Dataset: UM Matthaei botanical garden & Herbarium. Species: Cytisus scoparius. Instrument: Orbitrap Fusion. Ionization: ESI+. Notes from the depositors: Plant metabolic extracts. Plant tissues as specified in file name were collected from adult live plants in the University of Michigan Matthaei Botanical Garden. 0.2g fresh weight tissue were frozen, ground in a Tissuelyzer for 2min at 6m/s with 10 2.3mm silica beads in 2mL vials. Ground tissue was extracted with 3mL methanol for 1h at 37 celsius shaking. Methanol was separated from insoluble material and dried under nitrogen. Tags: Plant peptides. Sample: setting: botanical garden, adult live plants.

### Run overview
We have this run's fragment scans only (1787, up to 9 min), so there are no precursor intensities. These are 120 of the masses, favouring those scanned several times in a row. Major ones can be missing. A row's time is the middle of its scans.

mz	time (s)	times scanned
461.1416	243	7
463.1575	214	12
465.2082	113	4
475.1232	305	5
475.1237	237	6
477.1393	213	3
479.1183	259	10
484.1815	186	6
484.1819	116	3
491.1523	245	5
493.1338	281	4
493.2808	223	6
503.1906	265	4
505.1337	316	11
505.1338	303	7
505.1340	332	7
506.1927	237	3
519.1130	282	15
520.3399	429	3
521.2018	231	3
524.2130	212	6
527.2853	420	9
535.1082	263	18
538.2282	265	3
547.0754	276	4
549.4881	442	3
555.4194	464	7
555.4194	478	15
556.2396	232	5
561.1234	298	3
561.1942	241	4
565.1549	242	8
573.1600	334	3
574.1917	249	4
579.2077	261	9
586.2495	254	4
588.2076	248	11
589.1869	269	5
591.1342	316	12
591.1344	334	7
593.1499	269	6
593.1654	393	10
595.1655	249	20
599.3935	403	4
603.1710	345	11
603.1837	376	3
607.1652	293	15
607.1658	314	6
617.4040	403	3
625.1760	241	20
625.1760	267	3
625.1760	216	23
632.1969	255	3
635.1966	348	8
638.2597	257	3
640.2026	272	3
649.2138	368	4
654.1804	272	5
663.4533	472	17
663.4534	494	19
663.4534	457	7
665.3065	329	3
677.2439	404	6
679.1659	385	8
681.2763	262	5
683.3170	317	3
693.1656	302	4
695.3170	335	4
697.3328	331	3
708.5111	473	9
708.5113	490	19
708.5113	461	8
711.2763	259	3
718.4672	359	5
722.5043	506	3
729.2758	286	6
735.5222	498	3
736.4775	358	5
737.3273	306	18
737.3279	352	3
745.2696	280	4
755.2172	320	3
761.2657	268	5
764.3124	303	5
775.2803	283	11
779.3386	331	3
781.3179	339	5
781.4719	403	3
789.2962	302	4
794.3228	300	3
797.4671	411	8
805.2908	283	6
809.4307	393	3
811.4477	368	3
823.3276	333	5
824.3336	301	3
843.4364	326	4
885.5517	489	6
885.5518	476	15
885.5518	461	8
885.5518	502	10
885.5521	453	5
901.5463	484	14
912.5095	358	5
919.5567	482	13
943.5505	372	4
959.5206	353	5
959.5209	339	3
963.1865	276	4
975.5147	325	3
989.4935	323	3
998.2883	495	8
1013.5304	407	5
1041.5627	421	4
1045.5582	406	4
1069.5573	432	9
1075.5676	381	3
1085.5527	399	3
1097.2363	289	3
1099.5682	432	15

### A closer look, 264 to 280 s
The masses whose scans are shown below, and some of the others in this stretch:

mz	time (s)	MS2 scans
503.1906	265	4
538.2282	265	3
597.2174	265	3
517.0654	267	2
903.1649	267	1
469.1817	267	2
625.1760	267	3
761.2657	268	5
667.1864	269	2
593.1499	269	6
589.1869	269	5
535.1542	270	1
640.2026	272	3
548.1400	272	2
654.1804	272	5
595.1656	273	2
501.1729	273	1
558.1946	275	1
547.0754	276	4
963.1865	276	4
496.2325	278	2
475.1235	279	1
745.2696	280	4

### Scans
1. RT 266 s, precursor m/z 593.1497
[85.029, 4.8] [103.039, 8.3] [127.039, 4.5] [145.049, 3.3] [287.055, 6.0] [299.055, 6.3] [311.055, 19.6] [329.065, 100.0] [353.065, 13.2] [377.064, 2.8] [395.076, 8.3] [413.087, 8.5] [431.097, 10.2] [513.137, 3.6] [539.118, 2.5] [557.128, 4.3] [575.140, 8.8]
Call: Likely formula C27H28O15 ([M+H]+, ion C27H29O15+).
Peak assignments: 85.029: C4H5O2+; 103.039: C4H7O3+; 127.039: C6H7O3+; 287.055: C15H11O6+; 299.055: C16H11O6+; 311.055: C17H11O6+; 329.065: C17H13O7+; 353.065: C19H13O7+; 395.076: C21H15O8+ (C6H14O7 lost); 413.087: C21H17O9+ (C6H12O6 lost); 431.097: C21H19O10+ (C6H10O5 lost); 557.128: C27H25O13+ (2 H2O lost); 575.140: C27H27O14+ (H2O lost)
Structure candidates for C27H28O15 [M+H]+, most likely first: CC(O)(CC(=O)O)CC(=O)OCC1OC(c2c(O)cc3oc(-c4ccc(O)c(O)c4)cc(=O)c3c2O)C(O)C(O)C1O: 49%; none of these: 51%

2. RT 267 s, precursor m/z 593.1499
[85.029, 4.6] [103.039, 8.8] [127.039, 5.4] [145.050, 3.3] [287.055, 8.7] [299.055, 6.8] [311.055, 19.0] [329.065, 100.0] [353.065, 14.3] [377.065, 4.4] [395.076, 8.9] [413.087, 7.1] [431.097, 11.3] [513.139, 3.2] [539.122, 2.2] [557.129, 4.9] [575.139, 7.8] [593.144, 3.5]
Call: The ion is C27H29O15+.
Peak assignments: 85.029: C4H5O2+; 103.039: C4H7O3+; 127.039: C6H7O3+; 287.055: C15H11O6+; 299.055: C16H11O6+; 311.055: C17H11O6+; 329.065: C17H13O7+; 353.065: C19H13O7+; 395.076: C21H15O8+ (C6H14O7 lost); 413.087: C21H17O9+ (C6H12O6 lost); 431.097: C21H19O10+ (C6H10O5 lost); 557.129: C27H25O13+ (2 H2O lost); 575.139: C27H27O14+ (H2O lost); 593.144: C27H29O15+ (precursor)

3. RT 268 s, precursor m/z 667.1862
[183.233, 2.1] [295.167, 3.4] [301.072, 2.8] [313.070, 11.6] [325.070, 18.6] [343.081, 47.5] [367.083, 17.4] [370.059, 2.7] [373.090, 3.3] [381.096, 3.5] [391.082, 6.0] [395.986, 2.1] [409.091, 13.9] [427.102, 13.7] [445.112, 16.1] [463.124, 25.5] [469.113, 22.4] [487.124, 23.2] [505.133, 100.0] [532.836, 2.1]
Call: Likely formula C30H34O17 ([M+H]+, ion C30H35O17+).
Peak assignments: 313.070: C17H13O6+; 325.070: C18H13O6+; 343.081: C18H15O7+; 367.083: C20H15O7+; 409.091: C22H17O8+; 427.102: C22H19O9+; 445.112: C22H21O10+; 463.124: C22H23O11+; 469.113: C24H21O10+ (C6H14O7 lost); 487.124: C24H23O11+ (C6H12O6 lost); 505.133: C24H25O12+ (C6H10O5 lost)

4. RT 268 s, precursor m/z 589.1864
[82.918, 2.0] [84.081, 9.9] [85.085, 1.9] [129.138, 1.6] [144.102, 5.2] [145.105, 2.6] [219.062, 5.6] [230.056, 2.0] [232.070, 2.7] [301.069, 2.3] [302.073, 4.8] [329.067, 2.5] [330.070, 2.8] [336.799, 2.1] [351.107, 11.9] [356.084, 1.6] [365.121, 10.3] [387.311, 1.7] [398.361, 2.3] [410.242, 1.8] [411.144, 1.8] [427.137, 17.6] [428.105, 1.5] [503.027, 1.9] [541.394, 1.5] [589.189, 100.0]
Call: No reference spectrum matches. No formula scored well. Fragments with one fitting formula: 129.138 C7H17N2+, 84.081 C5H10N+. Commonly read as 84.081 (lysine or pipecolate immonium), though other structures fit.

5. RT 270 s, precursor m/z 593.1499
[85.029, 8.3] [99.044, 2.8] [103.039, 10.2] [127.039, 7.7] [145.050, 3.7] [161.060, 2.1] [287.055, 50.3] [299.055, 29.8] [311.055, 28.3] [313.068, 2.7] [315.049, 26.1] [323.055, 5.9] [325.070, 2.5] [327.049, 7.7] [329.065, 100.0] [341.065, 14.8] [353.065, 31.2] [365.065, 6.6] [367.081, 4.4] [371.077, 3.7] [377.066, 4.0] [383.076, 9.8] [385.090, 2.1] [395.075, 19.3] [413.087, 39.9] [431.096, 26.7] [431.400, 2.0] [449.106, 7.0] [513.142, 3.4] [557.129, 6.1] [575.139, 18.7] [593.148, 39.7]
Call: The ion is C27H29O15+.
Peak assignments: 85.029: C4H5O2+; 103.039: C4H7O3+; 127.039: C6H7O3+; 287.055: C15H11O6+; 299.055: C16H11O6+; 311.055: C17H11O6+; 315.049: C16H11O7+; 323.055: C18H11O6+; 327.049: C17H11O7+; 329.065: C17H13O7+; 341.065: C18H13O7+; 353.065: C19H13O7+; 365.065: C20H13O7+; 367.081: C20H15O7+; 383.076: C20H15O8+; 395.075: C21H15O8+ (C6H14O7 lost); 413.087: C21H17O9+ (C6H12O6 lost); 431.096: C21H19O10+ (C6H10O5 lost); 449.106: C21H21O11+ (C6H8O4 lost); 557.129: C27H25O13+ (2 H2O lost); 575.139: C27H27O14+ (H2O lost); 593.148: C27H29O15+ (precursor)

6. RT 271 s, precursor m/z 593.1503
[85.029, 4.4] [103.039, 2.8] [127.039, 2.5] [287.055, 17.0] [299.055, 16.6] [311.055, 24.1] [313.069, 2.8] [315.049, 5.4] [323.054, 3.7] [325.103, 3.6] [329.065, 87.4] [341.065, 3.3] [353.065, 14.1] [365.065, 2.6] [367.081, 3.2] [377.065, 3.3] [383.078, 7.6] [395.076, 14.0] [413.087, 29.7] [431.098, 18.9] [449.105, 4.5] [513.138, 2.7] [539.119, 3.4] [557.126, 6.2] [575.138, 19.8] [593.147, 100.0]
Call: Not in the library, but it fragments like a known compound (O=c1cc(-c2ccc(O)c(O)c2)oc2c(C3OC(CO)C(O)C(O)C3OC3OC(CO)C(O)C(O)C3O)c(O)cc(O)c12) offset by -18.0106 = -H2O. Ion formula C27H29O15+. The formula is firmer than the structure.
Peak assignments: 85.029: C4H5O2+; 127.039: C6H7O3+; 287.055: C15H11O6+; 299.055: C16H11O6+; 311.055: C17H11O6+; 313.069: C17H13O6+; 323.054: C18H11O6+; 329.065: C17H13O7+; 341.065: C18H13O7+; 353.065: C19H13O7+; 365.065: C20H13O7+; 367.081: C20H15O7+; 395.076: C21H15O8+ (C6H14O7 lost); 413.087: C21H17O9+ (C6H12O6 lost); 431.098: C21H19O10+ (C6H10O5 lost); 593.147: C27H29O15+ (precursor)

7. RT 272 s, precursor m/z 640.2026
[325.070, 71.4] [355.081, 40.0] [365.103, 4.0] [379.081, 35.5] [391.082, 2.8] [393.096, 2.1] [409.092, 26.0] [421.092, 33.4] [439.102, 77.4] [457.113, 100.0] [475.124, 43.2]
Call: Tentative composition C32H34NO13+.
Peak assignments: 325.070: C18H13O6+; 355.081: C19H15O7+; 365.103: C21H17O6+; 379.081: C21H15O7+; 409.092: C22H17O8+; 421.092: C23H17O8+; 439.102: C23H19O9+; 457.113: C23H21O10+ (C9H13NO3 lost); 475.124: C23H23O11+ (C9H11NO2 lost)

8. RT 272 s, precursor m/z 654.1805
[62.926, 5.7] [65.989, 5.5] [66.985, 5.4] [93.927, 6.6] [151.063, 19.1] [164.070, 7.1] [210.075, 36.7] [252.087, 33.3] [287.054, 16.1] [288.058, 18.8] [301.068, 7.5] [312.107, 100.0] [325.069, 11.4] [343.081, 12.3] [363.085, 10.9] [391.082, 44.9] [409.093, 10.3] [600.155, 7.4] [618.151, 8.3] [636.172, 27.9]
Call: Tentative composition C30H33NNaO14+. Another ion of the same compound would help confirm this.
Peak assignments: 151.063: C8H9NO2+•; 252.087: C12H14NO5+; 287.054: C15H11O6+; 301.068: C14H14NaO6+; 312.107: C14H18NO7+; 325.069: C16H14NaO6+; 343.081: C18H15O7+; 391.082: C22H15O7+; 409.093: C22H17O8+; 636.172: C30H31NNaO13+ (H2O lost)

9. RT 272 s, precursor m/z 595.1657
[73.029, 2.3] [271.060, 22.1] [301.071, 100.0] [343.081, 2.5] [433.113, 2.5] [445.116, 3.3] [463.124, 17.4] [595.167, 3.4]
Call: The ion is C27H31O15+.
Peak assignments: 271.060: C15H11O5+; 301.071: C16H13O6+; 463.124: C22H23O11+ (C5H8O4 lost); 595.167: C27H31O15+ (precursor)

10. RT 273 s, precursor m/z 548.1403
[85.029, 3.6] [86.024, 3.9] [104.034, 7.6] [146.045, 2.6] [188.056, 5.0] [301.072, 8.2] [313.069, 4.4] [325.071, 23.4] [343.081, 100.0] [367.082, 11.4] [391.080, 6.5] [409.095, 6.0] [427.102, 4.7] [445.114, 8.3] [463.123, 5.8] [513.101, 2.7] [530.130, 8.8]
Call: The ion is C25H26NO13+.
Peak assignments: 104.034: C3H6NO3+; 188.056: C7H10NO5+; 301.072: C16H13O6+; 313.069: C17H13O6+; 325.071: C18H13O6+; 343.081: C18H15O7+; 367.082: C20H15O7+ (C5H11NO6 lost); 391.080: C22H15O7+; 427.102: C22H19O9+ (C3H7NO4 lost); 445.114: C22H21O10+ (C3H5NO3 lost); 463.123: C22H23O11+ (C3H3NO2 lost); 530.130: C25H24NO12+ (H2O lost)

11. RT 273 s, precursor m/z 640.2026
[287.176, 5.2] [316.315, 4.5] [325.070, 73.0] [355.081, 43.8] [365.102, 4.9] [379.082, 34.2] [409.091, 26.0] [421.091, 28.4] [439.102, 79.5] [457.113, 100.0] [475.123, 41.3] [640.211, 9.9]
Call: Tentative composition C32H34NO13+.
Peak assignments: 325.070: C18H13O6+; 355.081: C19H15O7+; 365.102: C21H17O6+; 379.082: C21H15O7+; 409.091: C22H17O8+; 421.091: C23H17O8+; 439.102: C23H19O9+; 457.113: C23H21O10+ (C9H13NO3 lost); 475.123: C23H23O11+ (C9H11NO2 lost)

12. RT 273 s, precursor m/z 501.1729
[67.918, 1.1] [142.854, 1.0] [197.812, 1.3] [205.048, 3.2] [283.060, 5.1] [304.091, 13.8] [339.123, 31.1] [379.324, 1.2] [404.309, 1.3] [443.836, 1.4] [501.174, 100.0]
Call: Tentative composition C24H30NaO10+.
Peak assignments: 205.048: C9H10NaO4+; 283.060: C16H11O5+; 304.091: C14H17NaO6+•; 339.123: C20H19O5+; 501.174: C24H30NaO10+ (precursor)

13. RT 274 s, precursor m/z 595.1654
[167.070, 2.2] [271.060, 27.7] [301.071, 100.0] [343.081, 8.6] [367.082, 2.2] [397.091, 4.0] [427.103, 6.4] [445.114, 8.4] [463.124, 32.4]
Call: The ion is C27H31O15+.
Peak assignments: 271.060: C15H11O5+; 301.071: C16H13O6+; 343.081: C18H15O7+; 427.103: C22H19O9+ (C5H12O6 lost); 445.114: C22H21O10+ (C5H10O5 lost); 463.124: C22H23O11+ (C5H8O4 lost)

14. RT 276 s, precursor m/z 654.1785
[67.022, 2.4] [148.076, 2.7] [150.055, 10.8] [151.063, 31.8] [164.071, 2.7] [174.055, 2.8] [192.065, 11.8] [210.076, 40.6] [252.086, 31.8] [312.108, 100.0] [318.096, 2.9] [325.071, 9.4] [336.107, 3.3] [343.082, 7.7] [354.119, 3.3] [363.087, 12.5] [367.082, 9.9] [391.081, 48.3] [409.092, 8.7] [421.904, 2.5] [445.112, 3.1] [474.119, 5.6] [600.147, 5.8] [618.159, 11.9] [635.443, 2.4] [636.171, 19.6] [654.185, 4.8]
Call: Tentative composition C30H33NNaO14+. Another ion of the same compound would help confirm this.
Peak assignments: 150.055: C8H8NO2+; 151.063: C8H9NO2+•; 192.065: C10H10NO3+; 210.076: C10H12NO4+; 252.086: C12H14NO5+; 312.108: C14H18NO7+; 325.071: C18H13O6+; 343.082: C18H15O7+; 363.087: C21H15O6+; 367.082: C20H15O7+; 391.081: C22H15O7+; 409.092: C22H17O8+; 636.171: C30H31NNaO13+ (H2O lost); 654.185: C30H33NNaO14+ (precursor)

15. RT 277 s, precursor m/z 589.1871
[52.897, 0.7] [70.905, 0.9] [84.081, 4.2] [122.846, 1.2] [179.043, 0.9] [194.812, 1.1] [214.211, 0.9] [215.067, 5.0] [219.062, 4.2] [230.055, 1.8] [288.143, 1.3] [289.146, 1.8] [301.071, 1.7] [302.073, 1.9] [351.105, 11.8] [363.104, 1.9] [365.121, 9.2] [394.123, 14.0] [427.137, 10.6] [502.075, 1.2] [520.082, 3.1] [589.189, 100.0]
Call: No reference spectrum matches. No formula scored well. Precursor loses C6H10O5 to 427.137. Fragments with one fitting formula: 84.081 C5H10N+. Commonly read as 84.081 (lysine or pipecolate immonium), though other structures fit.

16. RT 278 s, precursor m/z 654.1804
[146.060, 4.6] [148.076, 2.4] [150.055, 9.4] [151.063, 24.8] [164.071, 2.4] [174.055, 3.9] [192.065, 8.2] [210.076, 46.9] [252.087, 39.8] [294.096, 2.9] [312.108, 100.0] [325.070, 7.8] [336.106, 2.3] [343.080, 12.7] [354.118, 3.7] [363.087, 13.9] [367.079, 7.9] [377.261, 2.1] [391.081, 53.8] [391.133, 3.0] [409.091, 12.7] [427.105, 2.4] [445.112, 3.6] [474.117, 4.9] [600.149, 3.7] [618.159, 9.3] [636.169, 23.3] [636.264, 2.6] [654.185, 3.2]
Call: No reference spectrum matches. Ranked ion formulas (unconfirmed): C32H32NO14+, score 0.80. Assuming C32H32NO14+: fragments: 636.169 C32H30NO13+, 618.159 C32H28NO12+, 474.117 C26H20NO8+, 409.091 C22H17O8+, 391.081 C22H15O7+, 363.087 C21H15O6+, 343.080 C18H15O7+, 325.070 C18H13O6+, 312.108 C14H18NO7+, 252.087 C12H14NO5+, 210.076 C10H12NO4+, 192.065 C10H10NO3+, 150.055 C8H8NO2+, 146.060 C9H8NO+. Precursor loses H2O to 636.169.

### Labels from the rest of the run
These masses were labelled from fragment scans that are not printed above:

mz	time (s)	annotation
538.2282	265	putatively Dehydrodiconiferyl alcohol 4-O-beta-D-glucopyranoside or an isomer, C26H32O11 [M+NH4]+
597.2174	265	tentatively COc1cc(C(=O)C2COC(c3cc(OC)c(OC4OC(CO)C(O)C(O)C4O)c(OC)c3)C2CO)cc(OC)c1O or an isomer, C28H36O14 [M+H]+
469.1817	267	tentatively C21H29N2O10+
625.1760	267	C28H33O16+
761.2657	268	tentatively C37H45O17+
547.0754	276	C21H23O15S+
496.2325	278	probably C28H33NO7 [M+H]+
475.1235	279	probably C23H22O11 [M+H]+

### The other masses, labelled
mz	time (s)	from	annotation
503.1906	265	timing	probably [M+H-H2O]+ of the molecule that gives 538.2282 (C26H32O11)
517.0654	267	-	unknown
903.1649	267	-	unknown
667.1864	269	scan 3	probably C30H34O17 [M+H]+
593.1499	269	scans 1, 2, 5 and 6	probably C27H28O15 [M+H]+
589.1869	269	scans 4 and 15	unknown
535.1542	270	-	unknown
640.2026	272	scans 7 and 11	tentatively C32H34NO13+
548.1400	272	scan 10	C25H26NO13+
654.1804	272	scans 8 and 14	tentatively C30H33NNaO14+
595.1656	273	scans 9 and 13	C27H31O15+
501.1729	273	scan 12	tentatively C24H30NaO10+
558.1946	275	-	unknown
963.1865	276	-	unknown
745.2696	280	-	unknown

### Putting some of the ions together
- At 265 s, 2 masses probably come from one molecule, putatively Dehydrodiconiferyl alcohol 4-O-beta-D-glucopyranoside or an isomer (C26H32O11): 538.2282 [M+NH4]+ and 503.1906 [M+H-H2O]+.